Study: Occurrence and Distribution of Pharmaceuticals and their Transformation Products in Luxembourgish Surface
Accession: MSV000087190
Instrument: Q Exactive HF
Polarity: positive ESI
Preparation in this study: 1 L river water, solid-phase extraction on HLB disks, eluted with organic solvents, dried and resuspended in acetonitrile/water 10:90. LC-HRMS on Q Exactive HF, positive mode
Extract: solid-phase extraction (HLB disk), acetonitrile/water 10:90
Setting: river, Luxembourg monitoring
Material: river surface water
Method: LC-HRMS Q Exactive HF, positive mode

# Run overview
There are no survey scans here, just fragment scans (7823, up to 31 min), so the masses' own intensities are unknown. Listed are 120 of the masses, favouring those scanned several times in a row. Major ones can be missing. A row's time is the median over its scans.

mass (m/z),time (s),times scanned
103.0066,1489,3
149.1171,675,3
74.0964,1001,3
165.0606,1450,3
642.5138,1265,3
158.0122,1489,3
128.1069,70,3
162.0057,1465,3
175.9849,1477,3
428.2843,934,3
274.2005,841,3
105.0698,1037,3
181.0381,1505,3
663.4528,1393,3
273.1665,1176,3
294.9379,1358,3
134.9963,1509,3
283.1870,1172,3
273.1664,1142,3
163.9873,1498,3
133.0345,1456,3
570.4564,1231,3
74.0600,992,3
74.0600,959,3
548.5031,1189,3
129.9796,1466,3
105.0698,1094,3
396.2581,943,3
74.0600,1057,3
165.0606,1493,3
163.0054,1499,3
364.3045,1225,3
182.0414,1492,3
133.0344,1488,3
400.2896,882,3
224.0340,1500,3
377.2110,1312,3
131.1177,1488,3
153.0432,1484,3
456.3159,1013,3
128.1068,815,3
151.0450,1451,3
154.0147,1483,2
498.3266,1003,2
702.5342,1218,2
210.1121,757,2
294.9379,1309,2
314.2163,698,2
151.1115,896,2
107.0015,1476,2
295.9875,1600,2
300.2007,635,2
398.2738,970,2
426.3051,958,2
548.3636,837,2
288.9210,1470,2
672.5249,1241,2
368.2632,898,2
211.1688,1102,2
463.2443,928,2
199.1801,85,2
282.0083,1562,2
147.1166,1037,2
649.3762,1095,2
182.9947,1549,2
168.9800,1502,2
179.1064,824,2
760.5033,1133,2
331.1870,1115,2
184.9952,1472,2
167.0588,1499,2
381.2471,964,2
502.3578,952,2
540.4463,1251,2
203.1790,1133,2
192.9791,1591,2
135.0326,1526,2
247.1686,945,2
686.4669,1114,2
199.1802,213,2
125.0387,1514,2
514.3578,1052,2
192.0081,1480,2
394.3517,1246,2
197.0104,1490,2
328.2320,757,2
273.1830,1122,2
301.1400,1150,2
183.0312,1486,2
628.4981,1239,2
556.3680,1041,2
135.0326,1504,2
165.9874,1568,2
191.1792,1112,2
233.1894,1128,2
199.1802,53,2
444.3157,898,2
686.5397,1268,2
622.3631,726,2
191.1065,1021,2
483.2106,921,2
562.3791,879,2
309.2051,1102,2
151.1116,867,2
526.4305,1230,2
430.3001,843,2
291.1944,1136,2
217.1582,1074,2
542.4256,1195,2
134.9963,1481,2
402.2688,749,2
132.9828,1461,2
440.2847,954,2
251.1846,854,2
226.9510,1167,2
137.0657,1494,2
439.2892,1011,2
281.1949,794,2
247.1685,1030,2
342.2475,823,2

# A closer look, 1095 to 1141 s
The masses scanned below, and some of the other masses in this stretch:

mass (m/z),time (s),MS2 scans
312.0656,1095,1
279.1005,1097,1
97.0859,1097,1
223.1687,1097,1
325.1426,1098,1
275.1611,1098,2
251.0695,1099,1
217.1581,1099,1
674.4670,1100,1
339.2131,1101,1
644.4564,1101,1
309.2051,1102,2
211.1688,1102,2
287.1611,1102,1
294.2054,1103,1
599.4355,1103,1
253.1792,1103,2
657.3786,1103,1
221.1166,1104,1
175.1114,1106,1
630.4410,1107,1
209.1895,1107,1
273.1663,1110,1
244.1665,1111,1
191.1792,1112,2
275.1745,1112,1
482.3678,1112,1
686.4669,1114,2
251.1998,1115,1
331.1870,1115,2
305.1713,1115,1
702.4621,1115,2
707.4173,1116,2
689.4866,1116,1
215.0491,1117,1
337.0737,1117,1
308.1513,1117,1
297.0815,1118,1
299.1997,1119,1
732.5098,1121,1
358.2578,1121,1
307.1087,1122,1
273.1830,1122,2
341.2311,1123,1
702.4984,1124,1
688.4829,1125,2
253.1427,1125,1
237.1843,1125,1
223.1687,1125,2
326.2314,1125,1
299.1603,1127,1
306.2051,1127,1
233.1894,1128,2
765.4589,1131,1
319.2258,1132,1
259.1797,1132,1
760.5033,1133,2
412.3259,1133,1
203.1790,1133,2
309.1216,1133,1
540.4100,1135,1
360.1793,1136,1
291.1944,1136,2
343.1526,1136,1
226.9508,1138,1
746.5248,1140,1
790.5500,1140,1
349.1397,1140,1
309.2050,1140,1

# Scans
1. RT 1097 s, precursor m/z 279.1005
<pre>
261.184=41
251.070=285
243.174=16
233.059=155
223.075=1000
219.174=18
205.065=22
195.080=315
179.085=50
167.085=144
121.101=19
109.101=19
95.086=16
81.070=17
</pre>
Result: C18H15O3+; most likely C18H14O3 as [M+H]+. No structure assigned. Confidence 0.82.
Annotated peaks:
167.085 C13H11+
179.085 C14H11+
195.080 C14H11O+
223.075 C15H11O2+
233.059 C16H9O2+
251.070 C16H11O3+
Structure candidates, most likely first:
2-ethoxy-3-phenylnaphthalene-1,4-dione, CCOC1=C(c2ccccc2)C(=O)c2ccccc2C1=O as [M+H]+ 0.49
2-ethoxy-6-phenylnaphthalene-1,4-dione, CCOC1=CC(=O)c2cc(-c3ccccc3)ccc2C1=O as [M+H]+ 0.07
ethyl 2-[3-(2-hydroxyphenyl)prop-2-enoyl]benzoate, CCOC(=O)c1ccccc1C(=O)C=Cc1ccccc1O as [M+H-H2O]+ 0.04
CCOC1=C(c2ccccc2)C(=O)C(=O)c2ccccc21 as [M+H]+ (in silico) 0.03
none of these 0.37

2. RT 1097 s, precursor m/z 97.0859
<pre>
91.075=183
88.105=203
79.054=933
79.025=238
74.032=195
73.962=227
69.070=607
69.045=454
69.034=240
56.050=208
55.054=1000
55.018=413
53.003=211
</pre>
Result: Formula: undetermined. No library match.

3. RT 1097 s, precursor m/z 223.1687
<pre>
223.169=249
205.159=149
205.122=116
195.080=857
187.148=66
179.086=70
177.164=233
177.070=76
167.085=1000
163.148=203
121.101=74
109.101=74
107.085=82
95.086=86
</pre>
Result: Ion formula probably C14H23O2+. Much of the strong signal is not assigned to this ion.

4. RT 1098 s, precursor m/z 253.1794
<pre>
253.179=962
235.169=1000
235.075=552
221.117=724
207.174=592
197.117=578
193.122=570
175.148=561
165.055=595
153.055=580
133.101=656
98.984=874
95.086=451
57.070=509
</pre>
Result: Ion formula C15H25O3+; adduct and structure open. This scan alone may not settle the call. Confidence 0.98.
Annotated peaks:
57.070 C4H9+
95.086 C7H11+
133.101 C10H13+
153.055 C8H9O3+
175.148 C13H19+
193.122 C12H17O2+
197.117 C11H17O3+
207.174 C14H23O+
235.169 C15H23O2+
253.179 precursor

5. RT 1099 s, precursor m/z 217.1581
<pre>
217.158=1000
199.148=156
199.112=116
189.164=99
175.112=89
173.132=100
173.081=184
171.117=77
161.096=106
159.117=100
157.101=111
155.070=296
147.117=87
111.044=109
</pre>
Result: Ion formula C15H21O+; adduct and structure open. Confidence 0.99.
Annotated peaks:
147.117 C11H15+
157.101 C12H13+
159.117 C12H15+
161.096 C11H13O+
171.117 C13H15+
173.132 C13H17+
175.112 C12H15O+
189.164 C14H21+
199.148 C15H19+
217.158 precursor

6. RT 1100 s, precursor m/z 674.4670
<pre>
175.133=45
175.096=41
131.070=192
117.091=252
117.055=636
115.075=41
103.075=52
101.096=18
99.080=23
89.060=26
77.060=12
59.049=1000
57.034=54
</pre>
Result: Ion formula probably C32H68NO13+. Confidence 0.67.
Annotated peaks:
57.034 C3H5O+
59.049 C3H7O+
103.075 C5H11O2+
115.075 C6H11O2+
117.055 C5H9O3+
117.091 C6H13O2+
131.070 C6H11O3+
175.096 C8H15O4+
175.133 C9H19O3+
Structure candidates for C32H64O13 [M+NH4]+, most likely first:
CC(O)COC(C)COC(C)COC(C)COC(C)COC(C)COC(C)COC(C)COC(C)COC(C)COCC(=O)O (in silico) 0.13
none of these 0.87

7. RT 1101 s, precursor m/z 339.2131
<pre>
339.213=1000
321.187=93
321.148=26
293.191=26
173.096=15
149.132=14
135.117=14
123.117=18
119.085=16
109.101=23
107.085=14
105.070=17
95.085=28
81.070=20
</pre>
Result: Fragments with one fitting formula: 149.132 C11H17+, 135.117 C10H15+, 123.117 C9H15+, 119.085 C9H11+, 109.101 C8H13+, 107.085 C8H11+, 105.070 C8H9+, 95.085 C7H11+, 81.070 C6H9+. Formula: undetermined. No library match.

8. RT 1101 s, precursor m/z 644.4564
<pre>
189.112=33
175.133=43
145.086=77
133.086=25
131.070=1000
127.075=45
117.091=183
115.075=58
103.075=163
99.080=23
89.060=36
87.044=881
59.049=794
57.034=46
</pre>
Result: Ion formula probably C31H66NO12+. Confidence 0.66.
Annotated peaks:
57.034 C3H5O+
59.049 C3H7O+
87.044 C4H7O2+
103.075 C5H11O2+
115.075 C6H11O2+
117.091 C6H13O2+
127.075 C7H11O2+
131.070 C6H11O3+
145.086 C7H13O3+
175.133 C9H19O3+

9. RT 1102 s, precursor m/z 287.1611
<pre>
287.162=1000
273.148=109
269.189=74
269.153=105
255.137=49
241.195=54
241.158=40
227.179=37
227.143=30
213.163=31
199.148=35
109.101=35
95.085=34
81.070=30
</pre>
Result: Ion formula C16H24NaO3+; adduct and structure open. Another ion of the same compound would help confirm this. Confidence 0.97.
Annotated peaks:
81.070 C6H9+
95.085 C7H11+
109.101 C8H13+
199.148 C15H19+
213.163 C16H21+
227.143 C16H19O+
287.162 precursor

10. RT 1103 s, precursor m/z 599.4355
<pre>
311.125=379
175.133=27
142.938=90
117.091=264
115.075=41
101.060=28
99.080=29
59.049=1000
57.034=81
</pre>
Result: Likely PPG (10), CC(O)COC(C)COC(C)COC(C)COC(C)COC(C)COC(C)COC(C)COC(C)COC(C)CO (C30H62O11, [M+H]+). Confidence 0.70. Class: Organooxygen compounds.
Annotated peaks:
57.034 C3H5O+
59.049 C3H7O+
115.075 C6H11O2+
117.091 C6H13O2+
Structure candidates for C30H62O11 [M+H]+, most likely first:
PPG (10), CC(O)COC(C)COC(C)COC(C)COC(C)COC(C)COC(C)COC(C)COC(C)COC(C)CO 0.70
CC(O)COC(C)COC(C)COC(C)COC(C)COCC(C)OCC(C)OCC(C)OCC(C)OCC(C)O 0.05
none of these 0.25

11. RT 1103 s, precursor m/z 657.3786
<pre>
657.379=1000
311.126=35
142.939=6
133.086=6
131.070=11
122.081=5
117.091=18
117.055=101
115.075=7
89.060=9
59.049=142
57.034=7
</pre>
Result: Fragments with one fitting formula: 117.055 C5H9O3+, 89.060 C4H9O2+, 59.049 C3H7O+, 57.034 C3H5O+. Formula: undetermined. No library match.

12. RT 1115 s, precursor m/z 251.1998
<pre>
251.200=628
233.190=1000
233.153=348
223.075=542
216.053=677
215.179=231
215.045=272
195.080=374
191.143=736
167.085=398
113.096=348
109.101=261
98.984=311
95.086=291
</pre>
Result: C16H27O2+; most likely C16H26O2 as [M+H]+. No structure assigned. Confidence 0.73.
Annotated peaks:
95.086 C7H11+
109.101 C8H13+
113.096 C7H13O+
191.143 C13H19O+
215.179 C16H23+
233.190 C16H25O+
251.200 precursor
Structure candidates for C16H26O2 [M+H]+, most likely first:
Sclareolide, CC1(C)CCCC2(C)C1CCC1(C)OC(=O)CC12 0.23
CC1CCC2C(C)(C)CCCC23CC(=O)OC13C 0.08
CC1CCCC2(C)C1CCC(C)C21CCC(=O)O1 0.04
none of these 0.65

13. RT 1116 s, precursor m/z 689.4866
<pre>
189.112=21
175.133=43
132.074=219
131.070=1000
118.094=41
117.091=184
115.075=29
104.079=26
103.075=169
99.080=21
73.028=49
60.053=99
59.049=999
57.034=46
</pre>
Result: C33H70NO13+; most likely C33H66O13 as [M+NH4]+. No structure assigned. What was isolated is the M+1 isotope of that ion. Confidence 0.86.

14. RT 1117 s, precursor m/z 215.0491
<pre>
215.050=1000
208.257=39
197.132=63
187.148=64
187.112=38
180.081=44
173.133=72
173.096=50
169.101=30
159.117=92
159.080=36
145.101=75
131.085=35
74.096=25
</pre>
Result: Formula: undetermined. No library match.

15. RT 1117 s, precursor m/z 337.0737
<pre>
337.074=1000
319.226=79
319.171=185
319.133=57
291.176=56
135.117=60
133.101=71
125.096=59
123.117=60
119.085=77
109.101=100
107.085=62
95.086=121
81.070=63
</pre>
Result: Fragments with one fitting formula: 135.117 C10H15+, 133.101 C10H13+, 123.117 C9H15+, 119.085 C9H11+, 109.101 C8H13+, 107.085 C8H11+, 95.086 C7H11+, 81.070 C6H9+. Formula: undetermined. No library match.

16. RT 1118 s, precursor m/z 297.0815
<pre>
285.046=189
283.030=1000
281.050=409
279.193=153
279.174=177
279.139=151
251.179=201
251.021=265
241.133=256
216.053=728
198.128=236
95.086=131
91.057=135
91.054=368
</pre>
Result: Fragments with one fitting formula: 95.086 C7H11+, 91.054 C7H7+. Formula: undetermined. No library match.

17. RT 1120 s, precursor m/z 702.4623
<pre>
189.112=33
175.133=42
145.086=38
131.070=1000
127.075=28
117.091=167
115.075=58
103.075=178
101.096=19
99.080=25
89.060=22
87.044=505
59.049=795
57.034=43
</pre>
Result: C33H68NO14+; most likely C33H64O14 as [M+NH4]+. No structure assigned. Confidence 0.90.
Annotated peaks:
57.034 C3H5O+
59.049 C3H7O+
87.044 C4H7O2+
103.075 C5H11O2+
115.075 C6H11O2+
117.091 C6H13O2+
131.070 C6H11O3+
175.133 C9H19O3+

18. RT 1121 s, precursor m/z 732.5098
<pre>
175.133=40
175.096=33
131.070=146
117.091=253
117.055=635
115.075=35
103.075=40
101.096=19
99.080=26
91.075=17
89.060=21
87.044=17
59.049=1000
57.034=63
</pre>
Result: Ion formula probably C35H74NO14+. Confidence 0.57.
Annotated peaks:
57.034 C3H5O+
59.049 C3H7O+
117.055 C5H9O3+
117.091 C6H13O2+
131.070 C6H11O3+
175.133 C9H19O3+
Structure candidates for C35H70O14 [M+NH4]+, most likely first:
CC(O)COC(C)COC(C)COC(C)COC(C)COC(C)COC(C)COC(C)COC(C)COC(C)COC(C)COCC(=O)O (in silico) 0.10
none of these 0.90

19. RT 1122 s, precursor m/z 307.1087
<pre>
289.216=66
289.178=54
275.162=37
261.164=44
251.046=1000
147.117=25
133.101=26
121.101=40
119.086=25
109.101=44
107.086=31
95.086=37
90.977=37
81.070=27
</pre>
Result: Ion formula probably C16H20O4P+. Confidence 0.58.
Annotated peaks:
109.101 C8H13+
251.046 C12H12O4P+
Structure candidates for C16H19O4P [M+H]+, most likely first:
butyl diphenyl phosphate, CCCCOP(=O)(Oc1ccccc1)Oc1ccccc1 0.38
2-methylpropyl diphenyl phosphate, CC(C)COP(=O)(Oc1ccccc1)Oc1ccccc1 0.05
none of these 0.57

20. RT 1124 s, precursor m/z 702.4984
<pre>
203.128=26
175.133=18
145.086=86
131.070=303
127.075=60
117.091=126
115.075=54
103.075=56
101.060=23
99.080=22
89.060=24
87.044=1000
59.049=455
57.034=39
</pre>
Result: C34H72NO13+; most likely C34H68O13 as [M+NH4]+. No structure assigned. Confidence 0.83.
Annotated peaks:
59.049 C3H7O+
87.044 C4H7O2+
103.075 C5H11O2+
115.075 C6H11O2+
117.091 C6H13O2+
127.075 C7H11O2+
131.070 C6H11O3+
145.086 C7H13O3+

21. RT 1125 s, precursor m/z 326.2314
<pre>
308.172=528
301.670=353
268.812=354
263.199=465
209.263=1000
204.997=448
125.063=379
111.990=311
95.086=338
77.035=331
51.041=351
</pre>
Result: Ion formula probably C18H32NO4+. Another ion of the same compound would help confirm this.

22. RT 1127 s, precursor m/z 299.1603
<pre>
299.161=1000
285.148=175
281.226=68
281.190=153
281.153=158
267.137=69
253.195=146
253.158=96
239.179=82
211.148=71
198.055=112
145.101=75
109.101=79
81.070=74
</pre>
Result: Ion formula C17H24NaO3+; adduct and structure open. Another ion of the same compound would help confirm this. Confidence 0.96.
Annotated peaks:
81.070 C6H9+
109.101 C8H13+
145.101 C11H13+
211.148 C16H19+
281.153 C17H22NaO2+
285.148 C16H22NaO3+
299.161 precursor

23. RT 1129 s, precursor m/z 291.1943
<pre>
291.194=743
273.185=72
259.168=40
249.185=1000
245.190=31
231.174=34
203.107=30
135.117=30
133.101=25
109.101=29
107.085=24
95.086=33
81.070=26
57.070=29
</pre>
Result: Ion formula probably C18H27O3+. This scan alone may not settle the call. Confidence 0.88.
Annotated peaks:
249.185 C16H25O2+
273.185 C18H25O2+
291.194 precursor

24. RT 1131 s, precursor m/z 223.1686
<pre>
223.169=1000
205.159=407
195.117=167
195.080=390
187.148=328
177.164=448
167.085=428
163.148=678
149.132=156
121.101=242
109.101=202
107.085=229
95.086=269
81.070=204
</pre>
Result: C14H23O2+; most likely C14H22O2 as [M+H]+. No structure assigned. Confidence 0.87.
Annotated peaks:
81.070 C6H9+
95.086 C7H11+
107.085 C8H11+
109.101 C8H13+
121.101 C9H13+
149.132 C11H17+
163.148 C12H19+
177.164 C13H21+
187.148 C14H19+
205.159 C14H21O+
223.169 precursor

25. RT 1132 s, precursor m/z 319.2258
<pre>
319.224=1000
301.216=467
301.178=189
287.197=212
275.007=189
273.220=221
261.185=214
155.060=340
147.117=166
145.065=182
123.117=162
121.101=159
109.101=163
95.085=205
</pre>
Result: Neutral losses: H2O to 301.216, CH2O2 to 273.220. Fragments with one fitting formula: 147.117 C11H15+, 123.117 C9H15+, 121.101 C9H13+, 109.101 C8H13+, 95.085 C7H11+. Formula: undetermined. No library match.

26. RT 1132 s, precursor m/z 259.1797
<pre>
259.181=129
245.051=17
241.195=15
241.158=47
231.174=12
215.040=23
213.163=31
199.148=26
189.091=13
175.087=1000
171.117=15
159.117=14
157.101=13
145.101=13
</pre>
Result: C16H23N2O+; most likely C16H22N2O as [M+H]+. No structure assigned. Confidence 0.88.
Annotated peaks:
175.087 C10H11N2O+
259.181 precursor
Structure candidates for C16H22N2O [M+H]+, most likely first:
CCC(C)C(C)Nc1cc(OC)cc2cccnc12 (in silico) 0.16
N-hexan-2-yl-6-methoxyquinolin-8-amine, CCCCC(C)Nc1cc(OC)cc2cccnc12 0.11
none of these 0.73

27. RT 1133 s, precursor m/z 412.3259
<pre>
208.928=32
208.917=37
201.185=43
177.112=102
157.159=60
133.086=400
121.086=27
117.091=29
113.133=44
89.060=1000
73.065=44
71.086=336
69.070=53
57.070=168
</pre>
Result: C20H46NO7+; most likely C20H42O7 as [M+NH4]+. No structure assigned. Confidence 0.98.
Annotated peaks:
57.070 C4H9+
69.070 C5H9+
71.086 C5H11+
73.065 C4H9O+
89.060 C4H9O2+
113.133 C8H17+
133.086 C6H13O3+
157.159 C10H21O+
177.112 C8H17O4+
201.185 C12H25O2+
Structure candidates for C20H42O7 [M+NH4]+, most likely first:
CCCCCCCCOCCOCCOCCOCCOCCOCCO 0.47
CCCCC(CC)COCCOCCOCCOCCOCCOCCO 0.04
none of these 0.49

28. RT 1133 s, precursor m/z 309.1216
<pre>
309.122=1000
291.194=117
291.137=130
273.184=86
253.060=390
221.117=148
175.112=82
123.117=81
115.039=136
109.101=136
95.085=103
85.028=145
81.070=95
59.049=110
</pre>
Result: Neutral losses: C4H8 to 253.060. Fragments with one fitting formula: 123.117 C9H15+, 115.039 C5H7O3+, 109.101 C8H13+, 95.085 C7H11+, 85.028 C4H5O2+, 81.070 C6H9+, 59.049 C3H7O+. Formula: undetermined. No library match.

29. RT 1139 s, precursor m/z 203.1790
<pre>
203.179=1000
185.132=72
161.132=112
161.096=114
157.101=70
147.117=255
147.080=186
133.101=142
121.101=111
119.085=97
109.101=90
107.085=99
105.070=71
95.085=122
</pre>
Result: Ion formula C15H23+; adduct and structure open. Confidence 1.00.
Annotated peaks:
95.085 C7H11+
105.070 C8H9+
107.085 C8H11+
109.101 C8H13+
119.085 C9H11+
121.101 C9H13+
133.101 C10H13+
147.117 C11H15+
161.132 C12H17+
203.179 precursor

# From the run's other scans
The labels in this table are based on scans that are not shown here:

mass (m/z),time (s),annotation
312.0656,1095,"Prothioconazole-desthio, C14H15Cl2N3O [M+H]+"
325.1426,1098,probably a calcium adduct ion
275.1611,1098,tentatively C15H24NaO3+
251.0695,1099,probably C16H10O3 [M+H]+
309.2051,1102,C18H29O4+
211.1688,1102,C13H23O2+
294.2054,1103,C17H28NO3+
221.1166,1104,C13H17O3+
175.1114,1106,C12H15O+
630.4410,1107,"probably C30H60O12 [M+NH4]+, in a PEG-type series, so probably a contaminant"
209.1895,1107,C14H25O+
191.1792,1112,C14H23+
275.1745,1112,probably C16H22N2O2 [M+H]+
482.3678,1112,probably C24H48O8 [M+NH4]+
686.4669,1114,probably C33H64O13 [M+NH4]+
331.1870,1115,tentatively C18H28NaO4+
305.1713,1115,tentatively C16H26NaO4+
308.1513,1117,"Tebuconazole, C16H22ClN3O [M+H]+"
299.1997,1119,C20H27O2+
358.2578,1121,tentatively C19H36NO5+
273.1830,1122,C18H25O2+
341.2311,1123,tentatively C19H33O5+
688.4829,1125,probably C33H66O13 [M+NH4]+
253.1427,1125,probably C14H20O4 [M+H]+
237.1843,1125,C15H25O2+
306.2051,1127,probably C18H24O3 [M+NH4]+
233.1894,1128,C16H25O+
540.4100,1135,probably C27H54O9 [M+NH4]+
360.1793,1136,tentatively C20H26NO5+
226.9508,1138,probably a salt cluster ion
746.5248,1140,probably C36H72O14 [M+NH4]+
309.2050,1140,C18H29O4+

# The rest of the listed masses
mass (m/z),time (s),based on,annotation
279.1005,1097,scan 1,probably C18H14O3 [M+H]+
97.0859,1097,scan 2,no label
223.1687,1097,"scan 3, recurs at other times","tentatively C14H23O2+ (the spectrum may be mixed) (perhaps background, or a peak's tail)"
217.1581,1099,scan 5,C15H21O+
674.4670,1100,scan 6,"tentatively C32H68NO13+, in a PEG-type series, so probably a contaminant"
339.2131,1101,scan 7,no label
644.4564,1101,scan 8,tentatively C31H66NO12+
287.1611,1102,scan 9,probably C16H24NaO3+
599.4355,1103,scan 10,"likely PPG (10), C30H62O11 [M+H]+, usually a lab contaminant"
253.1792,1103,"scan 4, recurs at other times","probably C15H25O3+ (perhaps background, or a peak's tail)"
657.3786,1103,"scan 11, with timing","probably [M+2Na-H]+ of the molecule that gives 630.4410 (C30H60O12), in a PEG-type series, so probably a contaminant"
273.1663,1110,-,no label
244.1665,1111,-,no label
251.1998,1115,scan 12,probably C16H26O2 [M+H]+
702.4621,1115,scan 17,probably C33H64O14 [M+NH4]+
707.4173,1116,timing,probably [M+Na]+ of the molecule that gives 702.4621 (C33H64O14)
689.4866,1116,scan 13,perhaps an isotope peak of C33H70NO13+
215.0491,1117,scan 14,no label
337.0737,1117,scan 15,no label
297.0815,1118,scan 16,no label
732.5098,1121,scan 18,tentatively C35H74NO14+
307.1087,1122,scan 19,tentatively C16H20O4P+
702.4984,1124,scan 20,probably C34H68O13 [M+NH4]+
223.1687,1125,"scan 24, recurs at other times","probably C14H22O2 [M+H]+ (perhaps background, or a peak's tail)"
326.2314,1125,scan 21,tentatively C18H32NO4+
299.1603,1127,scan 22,probably C17H24NaO3+
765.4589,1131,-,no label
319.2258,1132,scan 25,no label
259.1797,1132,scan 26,probably C16H22N2O [M+H]+
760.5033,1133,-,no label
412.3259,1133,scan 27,probably C20H42O7 [M+NH4]+
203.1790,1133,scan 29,C15H23+
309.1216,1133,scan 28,no label
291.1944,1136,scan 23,tentatively C18H27O3+
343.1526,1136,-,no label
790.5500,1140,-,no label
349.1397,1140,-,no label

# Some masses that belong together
- At 1107 s, 2 masses probably come from one molecule, C30H60O12, in a PEG-type series, so probably a contaminant: 630.4410 [M+NH4]+ and 657.3786 [M+2Na-H]+.
- At 1115 s, 2 masses probably come from one molecule, C33H64O14: 702.4621 [M+NH4]+ and 707.4173 [M+Na]+.